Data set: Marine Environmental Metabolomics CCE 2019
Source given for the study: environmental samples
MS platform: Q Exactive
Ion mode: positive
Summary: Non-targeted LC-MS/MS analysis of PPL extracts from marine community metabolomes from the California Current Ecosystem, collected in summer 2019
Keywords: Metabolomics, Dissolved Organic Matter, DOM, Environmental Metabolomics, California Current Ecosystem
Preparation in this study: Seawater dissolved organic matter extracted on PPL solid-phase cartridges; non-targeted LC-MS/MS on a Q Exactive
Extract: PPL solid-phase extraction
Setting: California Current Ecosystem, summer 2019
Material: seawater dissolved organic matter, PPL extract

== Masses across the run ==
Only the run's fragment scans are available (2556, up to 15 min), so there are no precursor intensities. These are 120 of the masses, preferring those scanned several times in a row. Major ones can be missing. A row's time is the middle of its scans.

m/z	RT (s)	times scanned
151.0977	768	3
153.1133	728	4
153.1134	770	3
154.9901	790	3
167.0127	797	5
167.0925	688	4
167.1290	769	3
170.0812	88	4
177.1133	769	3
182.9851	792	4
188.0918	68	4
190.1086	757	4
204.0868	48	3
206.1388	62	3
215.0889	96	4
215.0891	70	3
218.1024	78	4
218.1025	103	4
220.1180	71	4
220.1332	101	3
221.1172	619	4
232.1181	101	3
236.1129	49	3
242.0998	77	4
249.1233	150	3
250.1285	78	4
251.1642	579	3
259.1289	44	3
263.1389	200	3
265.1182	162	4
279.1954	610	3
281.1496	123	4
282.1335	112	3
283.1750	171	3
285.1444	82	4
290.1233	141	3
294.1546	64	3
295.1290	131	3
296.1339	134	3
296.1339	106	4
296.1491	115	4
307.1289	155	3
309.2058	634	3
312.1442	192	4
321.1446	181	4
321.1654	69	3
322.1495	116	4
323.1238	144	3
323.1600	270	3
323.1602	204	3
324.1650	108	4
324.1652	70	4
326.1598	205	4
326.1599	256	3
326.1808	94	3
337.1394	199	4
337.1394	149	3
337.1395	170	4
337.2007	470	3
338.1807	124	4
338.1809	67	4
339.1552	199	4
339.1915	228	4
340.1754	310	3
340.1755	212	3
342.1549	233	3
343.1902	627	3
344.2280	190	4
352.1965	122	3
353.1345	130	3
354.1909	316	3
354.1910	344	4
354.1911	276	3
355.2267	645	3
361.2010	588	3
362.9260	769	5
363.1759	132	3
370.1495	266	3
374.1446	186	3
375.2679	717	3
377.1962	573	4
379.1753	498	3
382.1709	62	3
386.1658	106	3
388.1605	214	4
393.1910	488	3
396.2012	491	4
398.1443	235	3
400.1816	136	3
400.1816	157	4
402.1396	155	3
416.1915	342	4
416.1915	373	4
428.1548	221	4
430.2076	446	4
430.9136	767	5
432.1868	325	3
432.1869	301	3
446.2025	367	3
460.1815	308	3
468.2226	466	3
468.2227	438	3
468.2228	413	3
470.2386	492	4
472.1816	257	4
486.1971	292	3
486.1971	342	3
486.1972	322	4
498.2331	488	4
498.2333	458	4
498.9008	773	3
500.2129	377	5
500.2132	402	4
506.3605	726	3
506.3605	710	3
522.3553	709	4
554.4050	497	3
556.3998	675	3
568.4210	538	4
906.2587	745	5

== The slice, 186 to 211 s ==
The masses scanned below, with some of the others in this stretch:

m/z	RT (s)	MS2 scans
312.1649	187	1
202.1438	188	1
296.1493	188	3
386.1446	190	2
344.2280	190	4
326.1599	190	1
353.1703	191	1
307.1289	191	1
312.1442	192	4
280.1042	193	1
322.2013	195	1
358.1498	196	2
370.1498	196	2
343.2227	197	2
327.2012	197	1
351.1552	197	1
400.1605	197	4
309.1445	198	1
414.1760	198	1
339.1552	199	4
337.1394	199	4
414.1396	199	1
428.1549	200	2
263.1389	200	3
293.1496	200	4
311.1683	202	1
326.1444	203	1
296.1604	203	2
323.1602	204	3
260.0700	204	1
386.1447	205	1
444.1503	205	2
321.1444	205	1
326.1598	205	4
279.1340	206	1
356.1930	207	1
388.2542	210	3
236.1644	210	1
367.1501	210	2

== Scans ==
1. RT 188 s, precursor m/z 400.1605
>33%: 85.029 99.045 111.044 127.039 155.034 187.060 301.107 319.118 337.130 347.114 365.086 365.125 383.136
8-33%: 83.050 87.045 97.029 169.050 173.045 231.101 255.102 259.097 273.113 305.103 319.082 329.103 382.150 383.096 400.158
Composition C18H26NO9+; not identified further. (p = 1.00).
Peak assignments:
  83.050 C5H7O+
  85.029 C4H5O2+
  87.045 C4H7O2+
  97.029 C5H5O2+
  99.045 C5H7O2+
  111.044 C6H7O2+
  127.039 C6H7O3+
  155.034 C7H7O4+
  169.050 C8H9O4+
  173.045 C7H9O5+
  187.060 C8H11O5+
  255.102 C16H15O3+
  259.097 C15H15O4+
  273.113 C16H17O4+
  301.107 C17H17O5+
  305.103 C16H17O6+
  319.082 C16H15O7+
  319.118 C17H19O6+
  329.103 C18H17O6+
  337.130 C17H21O7+
  347.114 C18H19O7+
  365.125 C18H21O8+
  382.150 C18H24NO8+
  383.136 C18H23O9+
  400.158 precursor

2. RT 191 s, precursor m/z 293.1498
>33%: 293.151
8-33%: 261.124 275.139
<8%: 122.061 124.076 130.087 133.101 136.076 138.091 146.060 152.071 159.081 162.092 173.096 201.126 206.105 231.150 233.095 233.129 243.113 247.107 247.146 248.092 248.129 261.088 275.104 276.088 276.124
Composition C15H21N2O4+; not identified further. (p = 0.97).
Peak assignments:
  122.061 C7H8NO+
  124.076 C7H10NO+
  130.087 C6H12NO2+
  133.101 C10H13+
  136.076 C8H10NO+
  138.091 C8H12NO+
  146.060 C9H8NO+
  152.071 C8H10NO2+
  159.081 C11H11O+
  162.092 C10H12NO+
  173.096 C12H13O+
  206.105 C11H14N2O2+•
  231.150 C14H19N2O+
  233.129 C13H17N2O2+
  243.113 C14H15N2O2+
  248.092 C13H14NO4+
  248.129 C14H18NO3+
  261.124 C14H17N2O3+
  275.139 C15H19N2O3+
  276.124 C15H18NO4+
  293.151 precursor

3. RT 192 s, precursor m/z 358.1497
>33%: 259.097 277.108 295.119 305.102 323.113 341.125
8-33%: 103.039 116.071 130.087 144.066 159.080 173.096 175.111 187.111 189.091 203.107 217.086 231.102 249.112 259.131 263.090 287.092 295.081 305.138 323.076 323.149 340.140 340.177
Composition C16H24NO8+; not identified further. (p = 1.00).
Peak assignments:
  103.039 C4H7O3+
  159.080 C11H11O+
  173.096 C12H13O+
  189.091 C12H13O2+
  203.107 C13H15O2+
  217.086 C13H13O3+
  231.102 C14H15O3+
  249.112 C14H17O4+
  259.097 C15H15O4+
  277.108 C15H17O5+
  287.092 C16H15O5+
  295.081 C14H15O7+
  295.119 C15H19O6+
  305.102 C16H17O6+
  323.113 C16H19O7+
  340.140 C16H22NO7+
  341.125 C16H21O8+

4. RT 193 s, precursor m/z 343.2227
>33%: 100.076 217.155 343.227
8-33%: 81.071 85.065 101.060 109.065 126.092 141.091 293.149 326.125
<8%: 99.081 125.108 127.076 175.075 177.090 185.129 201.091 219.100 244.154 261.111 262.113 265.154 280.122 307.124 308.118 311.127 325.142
Candidate ion formulas, none certain: C17H31N2O5+, score 0.56. The first would be C17H30N2O5 as [M+H]+. If C17H31N2O5+: assigned product ions: 217.155 C10H21N2O3+, 141.091 C8H13O2+, 127.076 C7H11O2+, 126.092 C7H12NO+, 125.108 C7H13N2+, 109.065 C7H9O+, 101.060 C5H9O2+, 100.076 C5H10NO+, 99.081 C6H11O+, 85.065 C5H9O+, 81.071 C6H9+. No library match.

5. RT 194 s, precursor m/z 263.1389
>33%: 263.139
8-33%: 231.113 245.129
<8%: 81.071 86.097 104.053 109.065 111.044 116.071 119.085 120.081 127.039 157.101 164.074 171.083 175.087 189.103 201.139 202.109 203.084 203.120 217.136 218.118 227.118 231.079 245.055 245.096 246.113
Composition C14H19N2O3+; not identified further. (p = 1.00).
Peak assignments:
  81.071 C6H9+
  86.097 C5H12N+
  109.065 C7H9O+
  111.044 C6H7O2+
  116.071 C5H10NO2+
  119.085 C9H11+
  120.081 C8H10N+
  127.039 C6H7O3+
  157.101 C12H13+
  175.087 C10H11N2O+
  189.103 C11H13N2O+
  201.139 C13H17N2+
  218.118 C13H16NO2+
  227.118 C14H15N2O+
  231.113 C13H15N2O2+
  245.129 C14H17N2O2+
  246.113 C14H16NO3+
  263.139 precursor

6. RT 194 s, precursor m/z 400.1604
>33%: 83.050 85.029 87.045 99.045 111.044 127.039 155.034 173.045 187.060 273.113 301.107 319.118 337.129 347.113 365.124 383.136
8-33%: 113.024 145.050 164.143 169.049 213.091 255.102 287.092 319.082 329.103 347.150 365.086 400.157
Composition C18H26NO9+; not identified further. (p = 1.00).
Peak assignments:
  83.050 C5H7O+
  85.029 C4H5O2+
  87.045 C4H7O2+
  99.045 C5H7O2+
  111.044 C6H7O2+
  113.024 C5H5O3+
  127.039 C6H7O3+
  145.050 C6H9O4+
  155.034 C7H7O4+
  164.143 C11H18N+
  169.049 C8H9O4+
  173.045 C7H9O5+
  187.060 C8H11O5+
  213.091 C14H13O2+
  255.102 C16H15O3+
  273.113 C16H17O4+
  287.092 C16H15O5+
  301.107 C17H17O5+
  319.082 C16H15O7+
  319.118 C17H19O6+
  329.103 C18H17O6+
  337.129 C17H21O7+
  347.113 C18H19O7+
  365.124 C18H21O8+
  383.136 C18H23O9+
  400.157 precursor

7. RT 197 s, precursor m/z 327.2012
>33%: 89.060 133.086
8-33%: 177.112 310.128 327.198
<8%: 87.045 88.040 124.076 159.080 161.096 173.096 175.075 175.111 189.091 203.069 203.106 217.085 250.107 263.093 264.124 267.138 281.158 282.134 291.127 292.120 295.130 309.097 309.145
[M+H]+ of C14H30O8; a weak lead is heptaethylene glycol, OCCOCCOCCOCCOCCOCCOCCO or something close to it. (p = 0.69).
Peak assignments:
  89.060 C4H9O2+
  133.086 C6H13O3+
  177.112 C8H17O4+
  327.198 precursor
Chance of each structure for C14H30O8 [M+H]+:
  heptaethylene glycol, OCCOCCOCCOCCOCCOCCOCCO, p=14%
  none of these, p=86%

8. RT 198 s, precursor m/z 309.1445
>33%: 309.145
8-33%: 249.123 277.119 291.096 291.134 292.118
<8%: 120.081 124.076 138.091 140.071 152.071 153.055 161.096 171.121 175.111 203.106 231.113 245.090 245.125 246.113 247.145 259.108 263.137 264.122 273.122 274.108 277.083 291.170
Composition C15H21N2O5+; not identified further. (p = 0.99).
Peak assignments:
  120.081 C8H10N+
  124.076 C7H10NO+
  138.091 C8H12NO+
  140.071 C7H10NO2+
  152.071 C8H10NO2+
  153.055 C8H9O3+
  161.096 C11H13O+
  175.111 C12H15O+
  231.113 C13H15N2O2+
  246.113 C14H16NO3+
  247.145 C14H19N2O2+
  249.123 C13H17N2O3+
  259.108 C14H15N2O3+
  274.108 C15H16NO4+
  277.119 C14H17N2O4+
  291.134 C15H19N2O4+
  292.118 C15H18NO5+
  309.145 precursor

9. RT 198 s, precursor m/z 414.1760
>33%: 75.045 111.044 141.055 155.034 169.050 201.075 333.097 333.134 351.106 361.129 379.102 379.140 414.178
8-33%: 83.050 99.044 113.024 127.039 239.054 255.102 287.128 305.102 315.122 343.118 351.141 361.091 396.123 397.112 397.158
Ion C19H28NO9+, likely [M+NH4]+ of C19H24O9; structure open. (p = 0.98).
Peak assignments:
  75.045 C3H7O2+
  83.050 C5H7O+
  99.044 C5H7O2+
  111.044 C6H7O2+
  113.024 C5H5O3+
  127.039 C6H7O3+
  141.055 C7H9O3+
  155.034 C7H7O4+
  169.050 C8H9O4+
  201.075 C9H13O5+
  255.102 C16H15O3+
  287.128 C17H19O4+
  305.102 C16H17O6+
  333.134 C18H21O6+
  343.118 C19H19O6+
  361.129 C19H21O7+
  379.140 C19H23O8+
  414.178 precursor

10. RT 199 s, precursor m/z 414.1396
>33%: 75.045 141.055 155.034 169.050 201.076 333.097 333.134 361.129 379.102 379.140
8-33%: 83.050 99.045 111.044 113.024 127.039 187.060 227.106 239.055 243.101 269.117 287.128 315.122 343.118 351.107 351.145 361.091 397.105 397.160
Ion C18H24NO10+, likely [M+NH4]+ of C18H20O10; structure open. (p = 0.88).
Peak assignments:
  75.045 C3H7O2+
  83.050 C5H7O+
  99.045 C5H7O2+
  111.044 C6H7O2+
  113.024 C5H5O3+
  127.039 C6H7O3+
  141.055 C7H9O3+
  155.034 C7H7O4+
  169.050 C8H9O4+
  187.060 C8H11O5+
  201.076 C9H13O5+
  227.106 C15H15O2+
  239.055 C11H11O6+
  269.117 C17H17O3+
  287.128 C17H19O4+

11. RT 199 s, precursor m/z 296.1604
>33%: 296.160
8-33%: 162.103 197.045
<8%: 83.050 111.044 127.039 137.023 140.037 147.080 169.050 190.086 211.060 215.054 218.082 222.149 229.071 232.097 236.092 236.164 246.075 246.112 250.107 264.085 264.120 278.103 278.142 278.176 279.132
Ion formula probably C14H22N3O4+. This ion alone may not settle the call. (p = 0.67).
Peak assignments:
  83.050 C5H7O+
  111.044 C6H7O2+
  127.039 C6H7O3+
  137.023 C7H5O3+
  162.103 C9H12N3+
  169.050 C8H9O4+
  197.045 C7H7N3O4+•
  218.082 C12H12NO3+
  222.149 C13H20NO2+
  232.097 C13H14NO3+
  236.092 C12H14NO4+
  250.107 C13H16NO4+
  296.160 precursor

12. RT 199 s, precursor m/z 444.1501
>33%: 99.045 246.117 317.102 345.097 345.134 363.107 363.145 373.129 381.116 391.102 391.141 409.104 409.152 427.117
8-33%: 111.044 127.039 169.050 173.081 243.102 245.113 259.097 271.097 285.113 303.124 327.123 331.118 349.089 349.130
Composition C19H26NO11+; not identified further. (p = 0.99).
Peak assignments:
  99.045 C5H7O2+
  111.044 C6H7O2+
  127.039 C6H7O3+
  169.050 C8H9O4+
  173.081 C8H13O4+
  243.102 C15H15O3+
  259.097 C15H15O4+
  271.097 C16H15O4+
  285.113 C17H17O4+
  303.124 C17H19O5+
  331.118 C18H19O6+
  345.097 C18H17O7+
  349.130 C18H21O7+
  363.107 C18H19O8+

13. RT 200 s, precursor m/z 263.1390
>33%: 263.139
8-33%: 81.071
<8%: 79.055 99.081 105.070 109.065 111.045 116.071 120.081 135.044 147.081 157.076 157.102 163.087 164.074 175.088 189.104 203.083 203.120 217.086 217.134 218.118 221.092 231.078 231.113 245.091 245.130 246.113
Composition C14H19N2O3+; not identified further. (p = 1.00).
Peak assignments:
  79.055 C6H7+
  81.071 C6H9+
  99.081 C6H11O+
  105.070 C8H9+
  109.065 C7H9O+
  111.045 C6H7O2+
  116.071 C5H10NO2+
  120.081 C8H10N+
  135.044 C8H7O2+
  147.081 C10H11O+
  157.076 C10H9N2+
  157.102 C12H13+
  163.087 C9H11N2O+
  175.088 C10H11N2O+
  217.086 C13H13O3+
  217.134 C13H17N2O+
  218.118 C13H16NO2+
  221.092 C11H13N2O3+
  231.113 C13H15N2O2+
  245.130 C14H17N2O2+
  246.113 C14H16NO3+
  263.139 precursor

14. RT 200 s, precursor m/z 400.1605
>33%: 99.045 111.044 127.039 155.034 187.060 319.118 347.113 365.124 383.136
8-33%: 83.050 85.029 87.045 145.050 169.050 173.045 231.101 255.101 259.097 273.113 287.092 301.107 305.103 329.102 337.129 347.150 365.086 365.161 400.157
Composition C18H26NO9+; not identified further. (p = 1.00).
Peak assignments:
  83.050 C5H7O+
  85.029 C4H5O2+
  87.045 C4H7O2+
  99.045 C5H7O2+
  111.044 C6H7O2+
  127.039 C6H7O3+
  145.050 C6H9O4+
  155.034 C7H7O4+
  169.050 C8H9O4+
  173.045 C7H9O5+
  187.060 C8H11O5+
  231.101 C14H15O3+
  259.097 C15H15O4+
  273.113 C16H17O4+
  287.092 C16H15O5+
  301.107 C17H17O5+
  305.103 C16H17O6+
  319.118 C17H19O6+
  329.102 C18H17O6+
  337.129 C17H21O7+
  347.113 C18H19O7+
  365.124 C18H21O8+
  383.136 C18H23O9+

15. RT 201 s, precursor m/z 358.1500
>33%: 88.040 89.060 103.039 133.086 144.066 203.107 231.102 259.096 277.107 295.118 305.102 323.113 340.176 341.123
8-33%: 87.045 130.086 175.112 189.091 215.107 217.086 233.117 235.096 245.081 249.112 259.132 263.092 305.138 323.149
Composition C16H24NO8+; not identified further. (p = 1.00).
Peak assignments:
  87.045 C4H7O2+
  89.060 C4H9O2+
  103.039 C4H7O3+
  133.086 C6H13O3+
  175.112 C12H15O+
  189.091 C12H13O2+
  203.107 C13H15O2+
  215.107 C14H15O2+
  217.086 C13H13O3+
  231.102 C14H15O3+
  233.117 C14H17O3+
  245.081 C14H13O4+
  249.112 C14H17O4+
  259.096 C15H15O4+
  263.092 C14H15O5+
  277.107 C15H17O5+
  295.118 C15H19O6+
  305.102 C16H17O6+
  323.113 C16H19O7+

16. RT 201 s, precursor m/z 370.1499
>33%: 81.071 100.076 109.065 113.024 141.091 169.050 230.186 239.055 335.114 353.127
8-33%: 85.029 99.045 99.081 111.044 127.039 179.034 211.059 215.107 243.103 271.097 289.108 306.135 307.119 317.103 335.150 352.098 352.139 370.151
Composition C17H24NO8+; not identified further. (p = 0.99).
Peak assignments:
  81.071 C6H9+
  85.029 C4H5O2+
  99.045 C5H7O2+
  99.081 C6H11O+
  109.065 C7H9O+
  111.044 C6H7O2+
  113.024 C5H5O3+
  127.039 C6H7O3+
  141.091 C8H13O2+
  169.050 C8H9O4+
  179.034 C9H7O4+
  215.107 C14H15O2+
  239.055 C11H11O6+
  243.103 C15H15O3+
  271.097 C16H15O4+
  289.108 C16H17O5+
  307.119 C16H19O6+
  317.103 C17H17O6+
  335.114 C17H19O7+
  352.139 C17H22NO7+
  370.151 precursor

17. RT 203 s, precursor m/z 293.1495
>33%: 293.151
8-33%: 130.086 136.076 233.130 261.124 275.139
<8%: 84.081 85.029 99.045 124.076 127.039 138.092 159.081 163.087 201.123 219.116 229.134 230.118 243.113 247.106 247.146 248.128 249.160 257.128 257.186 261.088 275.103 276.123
Composition C15H21N2O4+; not identified further. (p = 1.00).
Peak assignments:
  84.081 C5H10N+
  85.029 C4H5O2+
  99.045 C5H7O2+
  124.076 C7H10NO+
  127.039 C6H7O3+
  130.086 C6H12NO2+
  136.076 C8H10NO+
  138.092 C8H12NO+
  159.081 C11H11O+
  163.087 C9H11N2O+
  201.123 C9H17N2O3+
  229.134 C14H17N2O+
  230.118 C14H16NO2+
  233.130 C13H17N2O2+
  243.113 C14H15N2O2+
  248.128 C14H18NO3+
  249.160 C14H21N2O2+
  261.124 C14H17N2O3+
  275.139 C15H19N2O3+
  276.123 C15H18NO4+
  293.151 precursor

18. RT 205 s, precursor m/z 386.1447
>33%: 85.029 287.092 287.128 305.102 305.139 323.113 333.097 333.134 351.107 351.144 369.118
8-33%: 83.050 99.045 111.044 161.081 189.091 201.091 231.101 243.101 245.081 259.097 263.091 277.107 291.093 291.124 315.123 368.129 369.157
Ion C17H24NO9+, likely [M+NH4]+ of C17H20O9; structure open. (p = 0.93).
Peak assignments:
  83.050 C5H7O+
  85.029 C4H5O2+
  99.045 C5H7O2+
  111.044 C6H7O2+
  161.081 C7H13O4+
  189.091 C12H13O2+
  201.091 C13H13O2+
  231.101 C14H15O3+
  259.097 C15H15O4+
  277.107 C15H17O5+
  287.092 C16H15O5+
  291.124 C16H19O5+
  305.102 C16H17O6+
  323.113 C16H19O7+
  351.107 C17H19O8+
  369.118 C17H21O9+

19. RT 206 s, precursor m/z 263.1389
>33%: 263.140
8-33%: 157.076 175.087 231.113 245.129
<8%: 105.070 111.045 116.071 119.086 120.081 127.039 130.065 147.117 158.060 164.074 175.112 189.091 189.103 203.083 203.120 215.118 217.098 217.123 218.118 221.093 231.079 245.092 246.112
Ion formula probably C14H19N2O3+. (p = 0.72).
Peak assignments:
  105.070 C8H9+
  111.045 C6H7O2+
  116.071 C5H10NO2+
  119.086 C9H11+
  120.081 C8H10N+
  127.039 C6H7O3+
  130.065 C9H8N+
  147.117 C11H15+
  157.076 C10H9N2+
  158.060 C10H8NO+
  175.087 C10H11N2O+
  175.112 C12H15O+
  189.091 C12H13O2+
  189.103 C11H13N2O+
  203.083 C11H11N2O2+
  215.118 C13H15N2O+
  217.098 C12H13N2O2+
  218.118 C13H16NO2+
  221.093 C11H13N2O3+
  231.113 C13H15N2O2+
  245.129 C14H17N2O2+
  263.140 precursor

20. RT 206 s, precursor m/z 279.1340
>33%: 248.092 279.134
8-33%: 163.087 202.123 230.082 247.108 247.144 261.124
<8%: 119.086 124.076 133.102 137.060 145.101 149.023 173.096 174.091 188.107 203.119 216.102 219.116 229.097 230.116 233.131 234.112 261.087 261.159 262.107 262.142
Composition C14H19N2O4+; not identified further. (p = 0.91).
Peak assignments:
  119.086 C9H11+
  124.076 C7H10NO+
  133.102 C10H13+
  137.060 C8H9O2+
  149.023 C8H5O3+
  163.087 C9H11N2O+
  173.096 C12H13O+
  174.091 C11H12NO+
  188.107 C12H14NO+
  202.123 C13H16NO+
  203.119 C12H15N2O+
  216.102 C13H14NO2+
  229.097 C13H13N2O2+
  230.082 C13H12NO3+
  234.112 C13H16NO3+
  247.108 C13H15N2O3+
  248.092 C13H14NO4+
  261.124 C14H17N2O3+
  262.107 C14H16NO4+
  279.134 precursor

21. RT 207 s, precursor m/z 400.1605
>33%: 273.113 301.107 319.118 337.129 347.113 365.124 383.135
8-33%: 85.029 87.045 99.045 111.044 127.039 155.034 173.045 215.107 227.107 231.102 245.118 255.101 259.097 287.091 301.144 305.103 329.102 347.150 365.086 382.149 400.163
Composition C18H26NO9+; not identified further. (p = 1.00).
Peak assignments:
  85.029 C4H5O2+
  87.045 C4H7O2+
  99.045 C5H7O2+
  111.044 C6H7O2+
  127.039 C6H7O3+
  155.034 C7H7O4+
  173.045 C7H9O5+
  215.107 C14H15O2+
  227.107 C15H15O2+
  231.102 C14H15O3+
  245.118 C15H17O3+
  259.097 C15H15O4+
  273.113 C16H17O4+
  287.091 C16H15O5+
  301.107 C17H17O5+
  305.103 C16H17O6+
  319.118 C17H19O6+
  329.102 C18H17O6+
  337.129 C17H21O7+
  347.113 C18H19O7+
  365.124 C18H21O8+
  383.135 C18H23O9+
  400.163 precursor

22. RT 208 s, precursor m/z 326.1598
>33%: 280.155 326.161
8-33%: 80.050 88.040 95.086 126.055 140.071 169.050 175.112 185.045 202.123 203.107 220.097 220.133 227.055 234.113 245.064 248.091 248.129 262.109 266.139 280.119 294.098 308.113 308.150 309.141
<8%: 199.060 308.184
Ion C16H24NO6+, likely [M+H]+ of C16H23NO6; structure open. (p = 0.85).
Peak assignments:
  80.050 C5H6N+
  88.040 C3H6NO2+
  95.086 C7H11+
  126.055 C6H8NO2+
  140.071 C7H10NO2+
  169.050 C8H9O4+
  175.112 C12H15O+
  185.045 C8H9O5+
  199.060 C9H11O5+
  202.123 C13H16NO+
  203.107 C13H15O2+
  220.097 C12H14NO3+
  220.133 C13H18NO2+
  227.055 C10H11O6+
  234.113 C13H16NO3+
  248.129 C14H18NO3+
  262.109 C14H16NO4+
  266.139 C14H20NO4+
  280.119 C14H18NO5+
  280.155 C15H22NO4+
  308.150 C16H22NO5+
  326.161 precursor

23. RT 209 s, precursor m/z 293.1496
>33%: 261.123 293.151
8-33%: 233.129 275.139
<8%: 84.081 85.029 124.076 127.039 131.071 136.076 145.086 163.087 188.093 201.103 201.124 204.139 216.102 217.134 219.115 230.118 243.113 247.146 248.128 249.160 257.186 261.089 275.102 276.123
Composition C15H21N2O4+; not identified further. (p = 0.99).
Peak assignments:
  84.081 C5H10N+
  85.029 C4H5O2+
  124.076 C7H10NO+
  127.039 C6H7O3+
  131.071 C6H11O3+
  136.076 C8H10NO+
  163.087 C9H11N2O+
  188.093 C8H14NO4+
  201.103 C12H13N2O+
  201.124 C9H17N2O3+
  204.139 C13H18NO+
  216.102 C13H14NO2+
  217.134 C13H17N2O+
  230.118 C14H16NO2+
  233.129 C13H17N2O2+
  243.113 C14H15N2O2+
  247.146 C14H19N2O2+
  248.128 C14H18NO3+
  249.160 C14H21N2O2+
  261.123 C14H17N2O3+
  275.139 C15H19N2O3+
  276.123 C15H18NO4+
  293.151 precursor

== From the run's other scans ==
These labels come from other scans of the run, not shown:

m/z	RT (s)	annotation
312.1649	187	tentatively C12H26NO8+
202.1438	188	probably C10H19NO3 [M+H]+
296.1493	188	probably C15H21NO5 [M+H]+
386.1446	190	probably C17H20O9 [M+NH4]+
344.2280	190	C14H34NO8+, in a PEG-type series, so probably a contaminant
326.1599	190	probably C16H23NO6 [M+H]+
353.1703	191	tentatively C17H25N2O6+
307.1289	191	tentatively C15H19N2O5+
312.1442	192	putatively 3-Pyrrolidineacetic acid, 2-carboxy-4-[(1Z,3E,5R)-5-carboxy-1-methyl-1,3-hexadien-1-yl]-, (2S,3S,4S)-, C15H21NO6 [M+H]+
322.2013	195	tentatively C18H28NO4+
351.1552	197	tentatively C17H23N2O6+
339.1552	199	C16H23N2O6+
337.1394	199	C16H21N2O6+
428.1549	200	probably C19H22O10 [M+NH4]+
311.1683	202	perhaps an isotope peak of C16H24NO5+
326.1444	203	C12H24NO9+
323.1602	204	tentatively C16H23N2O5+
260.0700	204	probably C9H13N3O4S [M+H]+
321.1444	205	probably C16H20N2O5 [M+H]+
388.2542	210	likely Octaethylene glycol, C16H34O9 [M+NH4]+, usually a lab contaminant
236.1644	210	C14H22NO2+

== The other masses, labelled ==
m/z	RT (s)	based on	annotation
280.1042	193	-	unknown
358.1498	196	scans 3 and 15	C16H24NO8+
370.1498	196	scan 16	C17H24NO8+
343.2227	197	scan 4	unknown
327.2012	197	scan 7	tentatively heptaethylene glycol or an isomer, C14H30O8 [M+H]+, usually a lab contaminant
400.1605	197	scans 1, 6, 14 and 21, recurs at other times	C18H26NO9+ (perhaps background, or a peak's tail)
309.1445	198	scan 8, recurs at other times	C15H21N2O5+ (perhaps background, or a peak's tail)
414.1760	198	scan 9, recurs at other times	probably C19H24O9 [M+NH4]+ (perhaps background, or a peak's tail)
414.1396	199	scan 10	probably C18H20O10 [M+NH4]+
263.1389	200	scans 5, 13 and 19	C14H19N2O3+
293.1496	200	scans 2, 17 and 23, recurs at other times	C15H21N2O4+ (perhaps background, or a peak's tail)
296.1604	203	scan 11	tentatively C14H22N3O4+
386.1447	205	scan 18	probably C17H20O9 [M+NH4]+
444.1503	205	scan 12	C19H26NO11+
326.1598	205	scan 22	probably C16H23NO6 [M+H]+
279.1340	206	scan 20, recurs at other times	C14H19N2O4+ (perhaps background, or a peak's tail)
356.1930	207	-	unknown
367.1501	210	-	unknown